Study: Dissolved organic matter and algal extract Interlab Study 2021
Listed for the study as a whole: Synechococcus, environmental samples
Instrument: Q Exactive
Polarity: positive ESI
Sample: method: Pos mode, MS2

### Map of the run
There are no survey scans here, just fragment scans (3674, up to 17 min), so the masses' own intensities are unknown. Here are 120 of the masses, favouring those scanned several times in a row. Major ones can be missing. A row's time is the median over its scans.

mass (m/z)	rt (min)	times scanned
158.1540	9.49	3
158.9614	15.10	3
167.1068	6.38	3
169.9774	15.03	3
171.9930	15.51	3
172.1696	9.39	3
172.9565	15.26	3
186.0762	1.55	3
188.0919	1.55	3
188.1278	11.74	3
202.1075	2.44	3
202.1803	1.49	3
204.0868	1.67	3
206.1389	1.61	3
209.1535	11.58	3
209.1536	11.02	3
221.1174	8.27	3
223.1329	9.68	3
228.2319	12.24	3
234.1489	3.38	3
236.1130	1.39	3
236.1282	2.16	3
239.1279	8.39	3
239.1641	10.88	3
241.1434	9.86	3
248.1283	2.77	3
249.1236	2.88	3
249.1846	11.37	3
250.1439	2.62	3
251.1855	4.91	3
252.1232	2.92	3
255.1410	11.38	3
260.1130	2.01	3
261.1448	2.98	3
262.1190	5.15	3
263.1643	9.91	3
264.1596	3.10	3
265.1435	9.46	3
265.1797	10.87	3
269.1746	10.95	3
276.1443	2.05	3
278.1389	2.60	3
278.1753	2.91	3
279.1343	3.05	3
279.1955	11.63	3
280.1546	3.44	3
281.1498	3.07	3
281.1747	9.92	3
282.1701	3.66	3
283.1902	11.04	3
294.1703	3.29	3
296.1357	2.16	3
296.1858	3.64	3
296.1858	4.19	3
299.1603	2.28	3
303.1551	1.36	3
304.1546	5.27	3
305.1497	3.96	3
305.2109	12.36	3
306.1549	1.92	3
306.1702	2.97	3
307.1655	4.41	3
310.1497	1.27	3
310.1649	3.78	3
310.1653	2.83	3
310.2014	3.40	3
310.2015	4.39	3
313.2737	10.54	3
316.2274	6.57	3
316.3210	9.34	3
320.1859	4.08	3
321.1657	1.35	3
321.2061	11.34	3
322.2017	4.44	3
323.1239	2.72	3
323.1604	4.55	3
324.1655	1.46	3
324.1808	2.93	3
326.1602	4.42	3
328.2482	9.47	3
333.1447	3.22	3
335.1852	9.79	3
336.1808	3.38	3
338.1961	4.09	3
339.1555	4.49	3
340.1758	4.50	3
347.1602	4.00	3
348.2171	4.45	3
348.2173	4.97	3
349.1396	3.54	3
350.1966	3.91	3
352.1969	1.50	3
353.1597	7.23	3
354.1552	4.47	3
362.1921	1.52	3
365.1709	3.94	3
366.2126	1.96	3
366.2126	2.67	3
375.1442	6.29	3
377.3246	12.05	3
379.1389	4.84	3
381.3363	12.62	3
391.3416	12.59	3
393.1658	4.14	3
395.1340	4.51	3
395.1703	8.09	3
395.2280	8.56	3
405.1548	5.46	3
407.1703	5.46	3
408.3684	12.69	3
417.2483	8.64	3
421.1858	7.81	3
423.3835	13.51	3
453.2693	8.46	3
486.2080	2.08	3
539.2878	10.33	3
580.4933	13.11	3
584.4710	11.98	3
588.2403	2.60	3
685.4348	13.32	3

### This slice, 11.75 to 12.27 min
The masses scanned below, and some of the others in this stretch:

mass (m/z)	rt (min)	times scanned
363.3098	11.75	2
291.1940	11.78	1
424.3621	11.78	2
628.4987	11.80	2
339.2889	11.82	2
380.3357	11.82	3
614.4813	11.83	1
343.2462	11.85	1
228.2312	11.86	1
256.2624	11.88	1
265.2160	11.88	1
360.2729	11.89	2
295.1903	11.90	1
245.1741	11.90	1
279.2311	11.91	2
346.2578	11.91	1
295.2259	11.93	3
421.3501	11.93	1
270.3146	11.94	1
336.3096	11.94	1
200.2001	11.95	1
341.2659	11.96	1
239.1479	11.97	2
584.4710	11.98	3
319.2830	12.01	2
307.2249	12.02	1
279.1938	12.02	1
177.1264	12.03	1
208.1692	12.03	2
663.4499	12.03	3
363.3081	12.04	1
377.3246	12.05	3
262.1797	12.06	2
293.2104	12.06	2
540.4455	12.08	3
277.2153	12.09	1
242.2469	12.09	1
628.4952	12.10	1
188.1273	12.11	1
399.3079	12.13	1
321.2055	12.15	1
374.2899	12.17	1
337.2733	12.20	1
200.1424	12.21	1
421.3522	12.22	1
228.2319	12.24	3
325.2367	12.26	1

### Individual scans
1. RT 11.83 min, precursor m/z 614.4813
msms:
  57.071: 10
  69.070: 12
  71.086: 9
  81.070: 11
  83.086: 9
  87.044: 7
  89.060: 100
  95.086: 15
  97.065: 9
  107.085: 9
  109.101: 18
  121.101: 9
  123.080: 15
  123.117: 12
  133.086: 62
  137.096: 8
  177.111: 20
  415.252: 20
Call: Best ion formula, uncertain: C31H68NO10+. A better scan would help confirm this. Estimated probability 0.61.
Possible structures for C31H64O10 [M+NH4]+ (probability):
0.34 CCCCCCCCCCCCCOCCOCCOCCOCCOCCOCCOCCOCCOCCO
0.66 none of these
Peaks:
m/z 57.071 C4H9+
m/z 69.070 C5H9+
m/z 71.086 C5H11+
m/z 81.070 C6H9+
m/z 83.086 C6H11+
m/z 87.044 C4H7O2+
m/z 89.060 C4H9O2+
m/z 95.086 C7H11+
m/z 97.065 C6H9O+
m/z 107.085 C8H11+
m/z 109.101 C8H13+
m/z 123.117 C9H15+
m/z 137.096 C9H13O+

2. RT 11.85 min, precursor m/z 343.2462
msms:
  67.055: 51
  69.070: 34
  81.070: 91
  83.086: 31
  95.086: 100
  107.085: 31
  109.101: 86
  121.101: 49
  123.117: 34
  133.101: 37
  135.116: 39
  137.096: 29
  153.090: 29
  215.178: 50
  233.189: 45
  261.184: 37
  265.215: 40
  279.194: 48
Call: Likely formula C19H34O5 ([M+H]+, ion C19H35O5+). Estimated probability 0.94.
Peaks:
m/z 67.055 C5H7+
m/z 69.070 C5H9+
m/z 81.070 C6H9+
m/z 83.086 C6H11+
m/z 95.086 C7H11+
m/z 107.085 C8H11+
m/z 109.101 C8H13+
m/z 123.117 C9H15+
m/z 135.116 C10H15+
m/z 137.096 C9H13O+

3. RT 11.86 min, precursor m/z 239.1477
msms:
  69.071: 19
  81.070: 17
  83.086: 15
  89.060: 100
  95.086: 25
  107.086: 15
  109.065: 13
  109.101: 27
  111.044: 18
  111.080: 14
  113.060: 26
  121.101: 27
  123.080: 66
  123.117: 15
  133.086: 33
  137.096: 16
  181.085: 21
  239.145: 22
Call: Small ions: 123.117 C9H15+, 111.080 C7H11O+, 109.101 C8H13+, 109.065 C7H9O+, 107.086 C8H11+, 95.086 C7H11+, 89.060 C4H9O2+, 83.086 C6H11+, 81.070 C6H9+, 69.071 C5H9+. Possible markers: 89.060 (polyethylene glycol unit).

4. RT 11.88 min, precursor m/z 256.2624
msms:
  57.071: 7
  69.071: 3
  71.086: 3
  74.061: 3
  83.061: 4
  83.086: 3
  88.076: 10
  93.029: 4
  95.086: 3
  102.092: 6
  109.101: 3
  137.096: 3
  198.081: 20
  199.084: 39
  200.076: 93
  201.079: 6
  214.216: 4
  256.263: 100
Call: Best ion formula, uncertain: C16H34NO+. The call may need more than this one scan.

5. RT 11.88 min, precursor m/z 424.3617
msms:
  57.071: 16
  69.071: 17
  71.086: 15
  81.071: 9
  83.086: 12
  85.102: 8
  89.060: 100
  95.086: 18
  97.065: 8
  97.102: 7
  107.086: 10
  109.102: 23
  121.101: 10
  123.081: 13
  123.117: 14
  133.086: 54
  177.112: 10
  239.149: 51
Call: [M+NH4]+ of C22H46O6; probably Laureth-5, CCCCCCCCCCCCOCCOCCOCCOCCOCCO or a near isomer. Estimated probability 0.73.
Possible structures for C22H46O6 [M+NH4]+ (probability):
0.18 Laureth-5, CCCCCCCCCCCCOCCOCCOCCOCCOCCO
0.08 CCCCCCCCCCC(C)OCCOCCOCCOCCOCCO
0.05 CCCCCCCCCC(CC)OCCOCCOCCOCCOCCO
0.69 none of these
Peaks:
m/z 57.071 C4H9+
m/z 69.071 C5H9+
m/z 71.086 C5H11+
m/z 81.071 C6H9+
m/z 83.086 C6H11+
m/z 85.102 C6H13+
m/z 95.086 C7H11+
m/z 97.065 C6H9O+
m/z 97.102 C7H13+
m/z 107.086 C8H11+
m/z 109.102 C8H13+
m/z 123.117 C9H15+

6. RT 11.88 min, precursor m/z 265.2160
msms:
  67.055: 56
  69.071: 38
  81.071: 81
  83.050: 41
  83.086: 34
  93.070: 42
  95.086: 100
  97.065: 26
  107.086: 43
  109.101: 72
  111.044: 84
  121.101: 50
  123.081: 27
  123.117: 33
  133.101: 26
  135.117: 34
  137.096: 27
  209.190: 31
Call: Composition C17H29O2+; not identified further. Estimated probability 1.00.
Peaks:
m/z 67.055 C5H7+ (loss of C12H22O2)
m/z 69.071 C5H9+ (loss of C12H20O2)
m/z 81.071 C6H9+ (loss of C11H20O2)
m/z 83.050 C5H7O+ (loss of C12H22O)
m/z 83.086 C6H11+ (loss of C11H18O2)
m/z 93.070 C7H9+ (loss of C10H20O2)
m/z 95.086 C7H11+ (loss of C10H18O2)
m/z 97.065 C6H9O+ (loss of C11H20O)
m/z 107.086 C8H11+ (loss of C9H18O2)
m/z 109.101 C8H13+ (loss of C9H16O2)
m/z 111.044 C6H7O2+ (loss of C11H22)
m/z 123.117 C9H15+ (loss of C8H14O2)
m/z 135.117 C10H15+ (loss of C7H14O2)
m/z 137.096 C9H13O+ (loss of C8H16O)
m/z 209.190 C14H25O+ (loss of C3H4O)

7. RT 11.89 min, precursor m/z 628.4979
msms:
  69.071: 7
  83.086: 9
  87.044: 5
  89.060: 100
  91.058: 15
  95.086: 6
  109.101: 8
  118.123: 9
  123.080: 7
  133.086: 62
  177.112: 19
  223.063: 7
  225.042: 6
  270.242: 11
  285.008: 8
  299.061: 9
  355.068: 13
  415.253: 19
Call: Likely formula C32H66O10 ([M+NH4]+, ion C32H70NO10+). A better scan would help confirm this. Estimated probability 0.71.
Peaks:
m/z 69.071 C5H9+
m/z 83.086 C6H11+
m/z 87.044 C4H7O2+
m/z 89.060 C4H9O2+
m/z 95.086 C7H11+
m/z 109.101 C8H13+
m/z 177.112 C8H17O4+

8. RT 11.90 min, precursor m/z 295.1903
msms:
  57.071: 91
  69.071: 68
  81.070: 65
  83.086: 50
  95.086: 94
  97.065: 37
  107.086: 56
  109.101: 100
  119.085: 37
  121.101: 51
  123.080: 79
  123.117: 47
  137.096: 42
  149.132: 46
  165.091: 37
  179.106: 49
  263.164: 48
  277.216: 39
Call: Likely formula C17H26O4 ([M+H]+, ion C17H27O4+). Estimated probability 0.87.
Peaks:
m/z 57.071 C4H9+
m/z 69.071 C5H9+
m/z 81.070 C6H9+
m/z 83.086 C6H11+
m/z 95.086 C7H11+
m/z 97.065 C6H9O+ (loss of C11H18O3)
m/z 107.086 C8H11+ (loss of C9H16O4)
m/z 109.101 C8H13+ (loss of C9H14O4)
m/z 119.085 C9H11+ (loss of C8H16O4)
m/z 123.117 C9H15+ (loss of C8H12O4)
m/z 137.096 C9H13O+ (loss of C8H14O3)
m/z 149.132 C11H17+ (loss of C6H10O4)
m/z 165.091 C10H13O2+ (loss of C7H14O2)

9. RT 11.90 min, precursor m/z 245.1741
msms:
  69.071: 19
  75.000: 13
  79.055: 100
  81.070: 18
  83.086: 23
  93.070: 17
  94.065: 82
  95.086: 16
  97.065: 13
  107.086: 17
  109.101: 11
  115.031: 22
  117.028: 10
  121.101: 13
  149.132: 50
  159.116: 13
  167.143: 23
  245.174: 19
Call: Likely formula C13H24O4 ([M+H]+, ion C13H25O4+). A better scan would help confirm this. Estimated probability 0.71.
Possible structures for C13H24O4 [M+H]+ (probability):
0.11 12-methoxy-12-oxododecanoic acid, COC(=O)CCCCCCCCCCC(=O)O
0.89 none of these
Peaks:
m/z 69.071 C5H9+ (loss of C8H16O4)
m/z 79.055 C6H7+
m/z 81.070 C6H9+ (loss of C7H16O4)
m/z 83.086 C6H11+ (loss of C7H14O4)
m/z 93.070 C7H9+
m/z 95.086 C7H11+ (loss of C6H14O4)
m/z 97.065 C6H9O+ (loss of C7H16O3)
m/z 107.086 C8H11+
m/z 109.101 C8H13+ (loss of C5H12O4)
m/z 149.132 C11H17+
m/z 159.116 C12H15+
m/z 167.143 C11H19O+ (loss of C2H6O3)
m/z 245.174 precursor

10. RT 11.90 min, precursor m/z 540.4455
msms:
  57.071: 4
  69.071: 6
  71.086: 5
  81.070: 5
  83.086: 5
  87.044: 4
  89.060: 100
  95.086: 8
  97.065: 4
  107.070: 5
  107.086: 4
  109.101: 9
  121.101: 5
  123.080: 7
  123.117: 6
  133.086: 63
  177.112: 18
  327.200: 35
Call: [M+NH4]+ of C28H58O8; a weak lead is CCCCCCCCCCCCCCOCCOCCOCCOCCOCCOCCOCCO or something close to it. Estimated probability 0.57.
Peaks:
m/z 57.071 C4H9+
m/z 69.071 C5H9+
m/z 71.086 C5H11+
m/z 81.070 C6H9+
m/z 83.086 C6H11+
m/z 87.044 C4H7O2+
m/z 95.086 C7H11+
m/z 97.065 C6H9O+
m/z 107.070 C4H11O3+
m/z 107.086 C8H11+
m/z 109.101 C8H13+
m/z 123.117 C9H15+

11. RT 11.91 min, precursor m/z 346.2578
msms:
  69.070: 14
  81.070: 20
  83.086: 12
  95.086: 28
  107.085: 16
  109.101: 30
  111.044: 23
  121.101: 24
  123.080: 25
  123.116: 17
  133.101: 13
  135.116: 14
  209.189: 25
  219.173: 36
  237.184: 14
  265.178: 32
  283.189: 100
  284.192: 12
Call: Small ions: 109.101 C8H13+, 107.085 C8H11+, 95.086 C7H11+, 83.086 C6H11+, 81.070 C6H9+, 69.070 C5H9+.

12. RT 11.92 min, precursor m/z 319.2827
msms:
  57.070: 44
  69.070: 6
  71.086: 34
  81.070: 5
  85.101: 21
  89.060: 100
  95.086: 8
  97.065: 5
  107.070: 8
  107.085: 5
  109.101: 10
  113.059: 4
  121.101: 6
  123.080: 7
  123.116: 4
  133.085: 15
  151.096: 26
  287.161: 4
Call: [M+H]+ of C18H38O4; probably Triethylene Glycol Monododecyl Ether, CCCCCCCCCCCCOCCOCCOCCO or a near isomer. Estimated probability 0.78. Likely class: Organooxygen compounds.
Peaks:
m/z 57.070 C4H9+
m/z 69.070 C5H9+
m/z 71.086 C5H11+
m/z 81.070 C6H9+
m/z 85.101 C6H13+
m/z 95.086 C7H11+
m/z 97.065 C6H9O+
m/z 107.070 C4H11O3+
m/z 107.085 C8H11+
m/z 109.101 C8H13+
m/z 113.059 C6H9O2+
m/z 123.116 C9H15+

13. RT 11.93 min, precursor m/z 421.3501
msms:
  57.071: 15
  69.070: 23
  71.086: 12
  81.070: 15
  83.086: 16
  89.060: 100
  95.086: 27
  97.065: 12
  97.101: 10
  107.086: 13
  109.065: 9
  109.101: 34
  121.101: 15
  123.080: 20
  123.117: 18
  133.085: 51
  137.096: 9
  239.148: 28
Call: Small ions: 109.101 C8H13+, 109.065 C7H9O+, 107.086 C8H11+, 97.101 C7H13+, 97.065 C6H9O+, 95.086 C7H11+, 89.060 C4H9O2+, 83.086 C6H11+, 81.070 C6H9+, 71.086 C5H11+, 69.070 C5H9+, 57.071 C4H9+. Possible markers: 89.060 (polyethylene glycol unit).

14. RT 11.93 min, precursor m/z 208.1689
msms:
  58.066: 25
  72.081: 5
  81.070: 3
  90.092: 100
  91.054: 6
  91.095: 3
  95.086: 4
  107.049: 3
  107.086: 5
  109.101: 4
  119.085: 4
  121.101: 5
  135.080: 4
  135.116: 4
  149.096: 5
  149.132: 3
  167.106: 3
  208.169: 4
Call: Best ion formula, uncertain: C13H22NO+. The call may need more than this one scan. Estimated probability 0.71.
Peaks:
m/z 58.066 C3H8N+ (loss of C10H14O)
m/z 72.081 C4H10N+ (loss of C9H12O)
m/z 90.092 C4H12NO+ (loss of C9H10)
m/z 91.054 C7H7+ (loss of C6H15NO)
m/z 95.086 C7H11+ (loss of C6H11NO)
m/z 107.086 C8H11+ (loss of C5H11NO)
m/z 149.096 C10H13O+ (loss of C3H9N)
m/z 208.169 precursor

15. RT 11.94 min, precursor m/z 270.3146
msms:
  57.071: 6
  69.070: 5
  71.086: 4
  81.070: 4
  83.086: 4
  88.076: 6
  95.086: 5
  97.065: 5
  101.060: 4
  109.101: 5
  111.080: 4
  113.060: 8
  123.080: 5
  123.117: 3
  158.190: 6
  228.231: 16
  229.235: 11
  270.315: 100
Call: Small ions: 71.086 C5H11+, 69.070 C5H9+, 57.071 C4H9+.

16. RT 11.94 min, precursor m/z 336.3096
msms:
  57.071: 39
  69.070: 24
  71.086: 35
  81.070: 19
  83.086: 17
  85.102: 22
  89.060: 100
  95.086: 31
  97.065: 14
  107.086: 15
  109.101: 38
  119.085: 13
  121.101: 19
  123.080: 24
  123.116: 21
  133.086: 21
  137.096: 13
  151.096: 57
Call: Elutes with scan 12, and together they fit one molecule, C18H38O4, as [M+H]+ there and [M+NH4]+ here. [M+NH4]+ of C18H38O4; probably Triethylene Glycol Monododecyl Ether, CCCCCCCCCCCCOCCOCCOCCO or a near isomer. Estimated probability 0.76.
Possible structures for C18H38O4 [M+NH4]+ (probability):
0.46 Triethylene Glycol Monododecyl Ether, CCCCCCCCCCCCOCCOCCOCCO
0.54 none of these
Peaks:
m/z 57.071 C4H9+
m/z 69.070 C5H9+
m/z 71.086 C5H11+
m/z 81.070 C6H9+
m/z 83.086 C6H11+
m/z 85.102 C6H13+
m/z 95.086 C7H11+
m/z 97.065 C6H9O+
m/z 107.086 C8H11+
m/z 109.101 C8H13+
m/z 119.085 C9H11+
m/z 123.116 C9H15+
m/z 137.096 C9H13O+

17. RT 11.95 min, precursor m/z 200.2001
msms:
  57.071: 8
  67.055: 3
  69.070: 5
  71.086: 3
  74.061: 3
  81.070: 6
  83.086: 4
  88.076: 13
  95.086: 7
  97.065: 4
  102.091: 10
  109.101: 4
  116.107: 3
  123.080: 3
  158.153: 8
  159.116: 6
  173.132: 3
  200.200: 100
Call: Likely formula C12H25NO ([M+H]+, ion C12H26NO+). Estimated probability 0.78.
Peaks:
m/z 57.071 C4H9+ (loss of C8H17NO)
m/z 67.055 C5H7+
m/z 69.070 C5H9+ (loss of C7H17NO)
m/z 71.086 C5H11+ (loss of C7H15NO)
m/z 74.061 C3H8NO+ (loss of C9H18)
m/z 81.070 C6H9+
m/z 83.086 C6H11+ (loss of C6H15NO)
m/z 88.076 C4H10NO+ (loss of C8H16)
m/z 95.086 C7H11+
m/z 97.065 C6H9O+
m/z 102.091 C5H12NO+ (loss of C7H14)
m/z 109.101 C8H13+
m/z 116.107 C6H14NO+ (loss of C6H12)
m/z 200.200 precursor

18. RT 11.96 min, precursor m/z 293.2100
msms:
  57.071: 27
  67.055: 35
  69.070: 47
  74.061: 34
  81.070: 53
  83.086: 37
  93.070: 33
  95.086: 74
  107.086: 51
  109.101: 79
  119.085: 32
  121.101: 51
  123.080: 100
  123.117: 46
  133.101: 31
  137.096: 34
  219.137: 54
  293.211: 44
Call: Best ion formula, uncertain: C18H29O3+. Estimated probability 0.80.
Peaks:
m/z 57.071 C4H9+
m/z 67.055 C5H7+
m/z 69.070 C5H9+
m/z 81.070 C6H9+
m/z 83.086 C6H11+
m/z 93.070 C7H9+
m/z 95.086 C7H11+ (loss of C11H18O3)
m/z 107.086 C8H11+ (loss of C10H18O3)
m/z 109.101 C8H13+ (loss of C10H16O3)
m/z 119.085 C9H11+ (loss of C9H18O3)
m/z 123.117 C9H15+ (loss of C9H14O3)
m/z 137.096 C9H13O+ (loss of C9H16O2)
m/z 293.211 precursor

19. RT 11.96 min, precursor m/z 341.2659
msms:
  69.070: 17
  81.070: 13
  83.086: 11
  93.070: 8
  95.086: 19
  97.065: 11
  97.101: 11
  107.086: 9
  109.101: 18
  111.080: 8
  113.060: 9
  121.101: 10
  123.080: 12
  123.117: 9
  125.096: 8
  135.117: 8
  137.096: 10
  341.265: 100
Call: Elutes with scan 12, and the two masses fit one molecule, C18H38O4, as [M+H]+ there and [M+Na]+ here. From this scan alone: Small ions: 123.117 C9H15+, 113.060 C6H9O2+, 111.080 C7H11O+, 109.101 C8H13+, 107.086 C8H11+, 97.101 C7H13+, 97.065 C6H9O+, 95.086 C7H11+, 93.070 C7H9+, 83.086 C6H11+, 81.070 C6H9+, 69.070 C5H9+.

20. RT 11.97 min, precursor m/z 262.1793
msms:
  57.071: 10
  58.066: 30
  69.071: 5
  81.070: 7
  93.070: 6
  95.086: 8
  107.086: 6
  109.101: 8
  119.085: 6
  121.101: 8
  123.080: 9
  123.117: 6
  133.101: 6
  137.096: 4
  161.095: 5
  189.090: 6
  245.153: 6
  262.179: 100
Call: Tentative formulas, best first: C16H24NO2+ 0.27. Neutral losses: NH3 to 245.153. Small ions: 123.117 C9H15+, 119.085 C9H11+, 109.101 C8H13+, 107.086 C8H11+, 95.086 C7H11+, 93.070 C7H9+, 81.070 C6H9+, 69.071 C5H9+, 58.066 C3H8N+, 57.071 C4H9+.

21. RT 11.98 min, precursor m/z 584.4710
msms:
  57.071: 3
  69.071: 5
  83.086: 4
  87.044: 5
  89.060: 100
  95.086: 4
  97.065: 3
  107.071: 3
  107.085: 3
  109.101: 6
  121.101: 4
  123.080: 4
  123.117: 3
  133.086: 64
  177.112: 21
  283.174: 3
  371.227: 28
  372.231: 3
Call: [M+NH4]+ of C30H62O9; a weak lead is CCCCCCCCCCCCCCOCCOCCOCCOCCOCCOCCOCCOCCO or something close to it. Estimated probability 0.57. Likely class: Organooxygen compounds.
Peaks:
m/z 69.071 C5H9+
m/z 83.086 C6H11+
m/z 87.044 C4H7O2+
m/z 89.060 C4H9O2+
m/z 109.101 C8H13+
m/z 177.112 C8H17O4+

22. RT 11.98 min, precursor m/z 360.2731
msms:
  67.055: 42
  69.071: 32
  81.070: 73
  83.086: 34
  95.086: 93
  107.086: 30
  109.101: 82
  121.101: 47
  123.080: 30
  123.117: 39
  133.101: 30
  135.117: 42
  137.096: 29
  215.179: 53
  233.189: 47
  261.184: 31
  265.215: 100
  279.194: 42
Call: Appears at about the same time as scan 2, and the two masses fit one molecule, C19H34O5, as [M+H]+ there and [M+NH4]+ here. That would make the ion C19H38NO5+.
Peaks:
m/z 67.055 C5H7+
m/z 69.071 C5H9+
m/z 81.070 C6H9+
m/z 83.086 C6H11+
m/z 95.086 C7H11+
m/z 107.086 C8H11+
m/z 109.101 C8H13+
m/z 123.117 C9H15+
m/z 135.117 C10H15+
m/z 137.096 C9H13O+

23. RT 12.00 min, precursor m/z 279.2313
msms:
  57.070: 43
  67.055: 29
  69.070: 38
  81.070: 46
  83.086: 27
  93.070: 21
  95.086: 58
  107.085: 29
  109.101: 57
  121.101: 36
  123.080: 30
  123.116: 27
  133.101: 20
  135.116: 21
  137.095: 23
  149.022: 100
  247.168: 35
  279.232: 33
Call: Best ion formula, uncertain: C18H31O2+. Estimated probability 0.85.
Peaks:
m/z 57.070 C4H9+
m/z 67.055 C5H7+
m/z 69.070 C5H9+
m/z 81.070 C6H9+ (loss of C12H22O2)
m/z 83.086 C6H11+ (loss of C12H20O2)
m/z 93.070 C7H9+ (loss of C11H22O2)
m/z 95.086 C7H11+ (loss of C11H20O2)
m/z 107.085 C8H11+ (loss of C10H20O2)
m/z 109.101 C8H13+ (loss of C10H18O2)
m/z 123.116 C9H15+ (loss of C9H16O2)
m/z 279.232 precursor

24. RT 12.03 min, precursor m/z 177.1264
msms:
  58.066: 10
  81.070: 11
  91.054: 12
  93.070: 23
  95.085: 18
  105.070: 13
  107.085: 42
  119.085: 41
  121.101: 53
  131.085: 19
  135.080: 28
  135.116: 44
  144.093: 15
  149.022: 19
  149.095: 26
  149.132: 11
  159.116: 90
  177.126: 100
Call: Neutral losses: H2O to 159.116, C2H4 to 149.095, C2H2O to 135.116, C3H6 to 135.080. Small ions: 107.085 C8H11+, 105.070 C8H9+, 95.085 C7H11+, 93.070 C7H9+, 91.054 C7H7+, 81.070 C6H9+.

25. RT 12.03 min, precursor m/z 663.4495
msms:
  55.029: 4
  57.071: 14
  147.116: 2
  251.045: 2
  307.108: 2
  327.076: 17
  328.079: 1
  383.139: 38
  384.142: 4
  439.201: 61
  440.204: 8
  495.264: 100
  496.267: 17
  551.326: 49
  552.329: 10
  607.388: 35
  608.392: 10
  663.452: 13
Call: Tentative formulas, best first: C37H64N2O6P+ 0.21. Neutral losses: C4H8 to 607.388.

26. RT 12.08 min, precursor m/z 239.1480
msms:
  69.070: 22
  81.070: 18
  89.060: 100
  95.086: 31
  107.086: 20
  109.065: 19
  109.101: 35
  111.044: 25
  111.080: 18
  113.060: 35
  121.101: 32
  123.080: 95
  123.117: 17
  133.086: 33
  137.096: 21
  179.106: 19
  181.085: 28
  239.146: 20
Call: Tentatively pentaethylene glycol, OCCOCCOCCOCCOCCO (C10H22O6, [M+H]+). A better scan would help confirm this. Estimated probability 0.53.
Possible structures for C10H22O6 [M+H]+ (probability):
0.53 pentaethylene glycol, OCCOCCOCCOCCOCCO
0.47 none of these
Peaks:
m/z 69.070 C5H9+
m/z 81.070 C6H9+
m/z 89.060 C4H9O2+ (loss of C6H14O4)
m/z 95.086 C7H11+
m/z 107.086 C8H11+
m/z 109.065 C7H9O+
m/z 109.101 C8H13+
m/z 111.044 C6H7O2+
m/z 111.080 C7H11O+
m/z 113.060 C6H9O2+
m/z 123.117 C9H15+
m/z 137.096 C9H13O+

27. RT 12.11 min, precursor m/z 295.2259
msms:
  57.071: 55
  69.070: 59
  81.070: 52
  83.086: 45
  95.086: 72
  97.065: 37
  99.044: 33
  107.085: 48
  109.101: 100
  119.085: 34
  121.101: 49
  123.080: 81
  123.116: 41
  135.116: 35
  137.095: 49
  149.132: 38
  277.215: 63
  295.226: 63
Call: Neutral losses: H2O to 277.215. Small ions: 119.085 C9H11+, 109.101 C8H13+, 107.085 C8H11+, 99.044 C5H7O2+, 97.065 C6H9O+, 95.086 C7H11+, 83.086 C6H11+, 81.070 C6H9+, 69.070 C5H9+, 57.071 C4H9+.

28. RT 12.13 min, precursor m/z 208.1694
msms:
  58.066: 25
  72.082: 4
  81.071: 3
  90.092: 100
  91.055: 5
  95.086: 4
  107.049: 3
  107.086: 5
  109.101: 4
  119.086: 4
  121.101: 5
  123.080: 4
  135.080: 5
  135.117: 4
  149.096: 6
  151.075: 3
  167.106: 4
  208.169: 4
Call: Best ion formula, uncertain: C13H22NO+. The call may need more than this one scan. Estimated probability 0.81.
Peaks:
m/z 58.066 C3H8N+ (loss of C10H14O)
m/z 72.082 C4H10N+ (loss of C9H12O)
m/z 90.092 C4H12NO+ (loss of C9H10)
m/z 91.055 C7H7+ (loss of C6H15NO)
m/z 95.086 C7H11+ (loss of C6H11NO)
m/z 107.086 C8H11+ (loss of C5H11NO)
m/z 119.086 C9H11+ (loss of C4H11NO)
m/z 135.080 C9H11O+ (loss of C4H11N)
m/z 135.117 C10H15+ (loss of C3H7NO)
m/z 149.096 C10H13O+ (loss of C3H9N)
m/z 208.169 precursor

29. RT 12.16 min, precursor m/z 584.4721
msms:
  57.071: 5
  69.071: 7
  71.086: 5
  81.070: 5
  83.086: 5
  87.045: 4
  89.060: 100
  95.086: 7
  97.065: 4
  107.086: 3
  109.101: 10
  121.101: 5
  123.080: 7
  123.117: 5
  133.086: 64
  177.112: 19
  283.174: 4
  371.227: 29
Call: [M+NH4]+ of C30H62O9; a weak lead is CCCCCCCCCCCCCCOCCOCCOCCOCCOCCOCCOCCOCCO or something close to it. Estimated probability 0.56.
Peaks:
m/z 57.071 C4H9+
m/z 69.071 C5H9+
m/z 71.086 C5H11+
m/z 81.070 C6H9+
m/z 83.086 C6H11+
m/z 87.045 C4H7O2+
m/z 89.060 C4H9O2+
m/z 95.086 C7H11+
m/z 109.101 C8H13+
m/z 123.117 C9H15+
m/z 177.112 C8H17O4+

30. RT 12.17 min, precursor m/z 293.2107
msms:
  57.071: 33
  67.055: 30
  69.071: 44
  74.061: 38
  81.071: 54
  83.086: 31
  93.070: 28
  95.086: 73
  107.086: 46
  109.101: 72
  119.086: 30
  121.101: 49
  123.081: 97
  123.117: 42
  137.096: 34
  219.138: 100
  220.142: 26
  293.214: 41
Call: Best ion formula, uncertain: C18H29O3+. Estimated probability 0.80.
Peaks:
m/z 57.071 C4H9+
m/z 67.055 C5H7+
m/z 69.071 C5H9+
m/z 81.071 C6H9+
m/z 83.086 C6H11+
m/z 93.070 C7H9+
m/z 95.086 C7H11+ (loss of C11H18O3)
m/z 107.086 C8H11+ (loss of C10H18O3)
m/z 109.101 C8H13+ (loss of C10H16O3)
m/z 119.086 C9H11+ (loss of C9H18O3)
m/z 123.117 C9H15+ (loss of C9H14O3)
m/z 137.096 C9H13O+ (loss of C9H16O2)
m/z 219.138 C14H19O2+ (loss of C4H10O)
m/z 293.214 precursor

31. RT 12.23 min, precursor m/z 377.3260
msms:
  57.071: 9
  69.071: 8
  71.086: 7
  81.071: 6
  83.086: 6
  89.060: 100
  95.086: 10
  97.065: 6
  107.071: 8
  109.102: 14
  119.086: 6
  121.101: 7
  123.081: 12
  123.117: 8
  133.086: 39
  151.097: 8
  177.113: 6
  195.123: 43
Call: [M+H]+ of C21H44O5; a weak lead is 2-[2-[2-(2-tridecoxyethoxy)ethoxy]ethoxy]ethanol, CCCCCCCCCCCCCOCCOCCOCCOCCO or something close to it. Estimated probability 0.58.
Peaks:
m/z 57.071 C4H9+
m/z 69.071 C5H9+
m/z 71.086 C5H11+
m/z 81.071 C6H9+
m/z 83.086 C6H11+
m/z 95.086 C7H11+
m/z 97.065 C6H9O+
m/z 107.071 C4H11O3+
m/z 109.102 C8H13+
m/z 119.086 C9H11+
m/z 123.117 C9H15+
m/z 151.097 C6H15O4+
m/z 195.123 C8H19O5+ (loss of C13H26)

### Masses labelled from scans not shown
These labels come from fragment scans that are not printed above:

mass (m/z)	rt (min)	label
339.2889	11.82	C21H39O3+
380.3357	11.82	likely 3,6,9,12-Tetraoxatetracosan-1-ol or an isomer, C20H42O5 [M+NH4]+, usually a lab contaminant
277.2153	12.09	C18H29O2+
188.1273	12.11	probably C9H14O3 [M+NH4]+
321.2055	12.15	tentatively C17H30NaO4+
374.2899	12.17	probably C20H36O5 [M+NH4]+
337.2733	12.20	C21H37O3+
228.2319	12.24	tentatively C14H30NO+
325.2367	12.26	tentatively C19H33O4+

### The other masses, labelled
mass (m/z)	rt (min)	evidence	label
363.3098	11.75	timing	probably [M+H]+ of the molecule that gives 380.3357 (likely 3,6,9,12-Tetraoxatetracosan-1-ol or an isomer), usually a lab contaminant
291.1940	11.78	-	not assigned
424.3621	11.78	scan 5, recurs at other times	likely Laureth-5 or an isomer, C22H46O6 [M+NH4]+, usually a lab contaminant (perhaps background, or a peak's tail)
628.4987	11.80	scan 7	probably C32H66O10 [M+NH4]+
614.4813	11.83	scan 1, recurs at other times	tentatively C31H68NO10+ (perhaps background, or a peak's tail)
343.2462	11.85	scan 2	probably C19H34O5 [M+H]+
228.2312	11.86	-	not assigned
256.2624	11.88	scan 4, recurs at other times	tentatively C16H34NO+ (perhaps background, or a peak's tail)
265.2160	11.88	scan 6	C17H29O2+
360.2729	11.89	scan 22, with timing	probably [M+NH4]+ of the molecule that gives 343.2462 (C19H34O5)
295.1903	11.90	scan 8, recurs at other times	probably C17H26O4 [M+H]+ (perhaps background, or a peak's tail)
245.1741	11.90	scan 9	probably C13H24O4 [M+H]+
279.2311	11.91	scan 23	tentatively C18H31O2+
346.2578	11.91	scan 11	not assigned
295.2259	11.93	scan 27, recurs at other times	not assigned (perhaps background, or a peak's tail)
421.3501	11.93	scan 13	not assigned
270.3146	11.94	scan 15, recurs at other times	not assigned (perhaps background, or a peak's tail)
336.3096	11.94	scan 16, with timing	probably [M+NH4]+ of the molecule that gives 319.2830 (likely Triethylene Glycol Monododecyl Ether or an isomer), usually a lab contaminant
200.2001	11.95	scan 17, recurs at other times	probably C12H25NO [M+H]+ (perhaps background, or a peak's tail)
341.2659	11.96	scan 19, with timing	probably [M+Na]+ of the molecule that gives 319.2830 (likely Triethylene Glycol Monododecyl Ether or an isomer), usually a lab contaminant
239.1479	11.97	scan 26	tentatively pentaethylene glycol, C10H22O6 [M+H]+, usually a lab contaminant
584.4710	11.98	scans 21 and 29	tentatively CCCCCCCCCCCCCCOCCOCCOCCOCCOCCOCCOCCOCCO or an isomer, C30H62O9 [M+NH4]+, usually a lab contaminant
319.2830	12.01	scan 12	likely Triethylene Glycol Monododecyl Ether or an isomer, C18H38O4 [M+H]+, usually a lab contaminant
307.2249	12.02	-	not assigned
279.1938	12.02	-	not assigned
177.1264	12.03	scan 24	not assigned
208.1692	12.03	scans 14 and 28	tentatively C13H22NO+
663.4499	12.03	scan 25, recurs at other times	not assigned (perhaps background, or a peak's tail)
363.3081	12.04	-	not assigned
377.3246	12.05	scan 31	tentatively 2-[2-[2-(2-tridecoxyethoxy)ethoxy]ethoxy]ethanol or an isomer, C21H44O5 [M+H]+, usually a lab contaminant
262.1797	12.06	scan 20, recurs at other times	not assigned (perhaps background, or a peak's tail)
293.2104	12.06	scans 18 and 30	tentatively C18H29O3+
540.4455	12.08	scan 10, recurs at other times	tentatively CCCCCCCCCCCCCCOCCOCCOCCOCCOCCOCCOCCO or an isomer, C28H58O8 [M+NH4]+, usually a lab contaminant (perhaps background, or a peak's tail)
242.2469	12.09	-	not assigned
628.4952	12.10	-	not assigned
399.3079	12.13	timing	probably [M+Na]+ of the molecule that gives 377.3246 (C21H44O5), usually a lab contaminant
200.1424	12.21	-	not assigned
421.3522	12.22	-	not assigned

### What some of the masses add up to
- At 11.82 min, 2 masses probably come from one molecule, likely 3,6,9,12-Tetraoxatetracosan-1-ol or an isomer (C20H42O5), usually a lab contaminant: 380.3357 [M+NH4]+ and 363.3098 [M+H]+.
- At 11.85 min, 2 masses probably come from one molecule, C19H34O5: 343.2462 [M+H]+ and 360.2729 [M+NH4]+.
- At 12.01 min, 3 masses probably come from one molecule, likely Triethylene Glycol Monododecyl Ether or an isomer (C18H38O4), usually a lab contaminant: 319.2830 [M+H]+, 341.2659 [M+Na]+ and 336.3096 [M+NH4]+.
- At 12.05 min, 2 masses probably come from one molecule, tentatively 2-[2-[2-(2-tridecoxyethoxy)ethoxy]ethoxy]ethanol or an isomer (C21H44O5), usually a lab contaminant: 377.3246 [M+H]+ and 399.3079 [M+Na]+.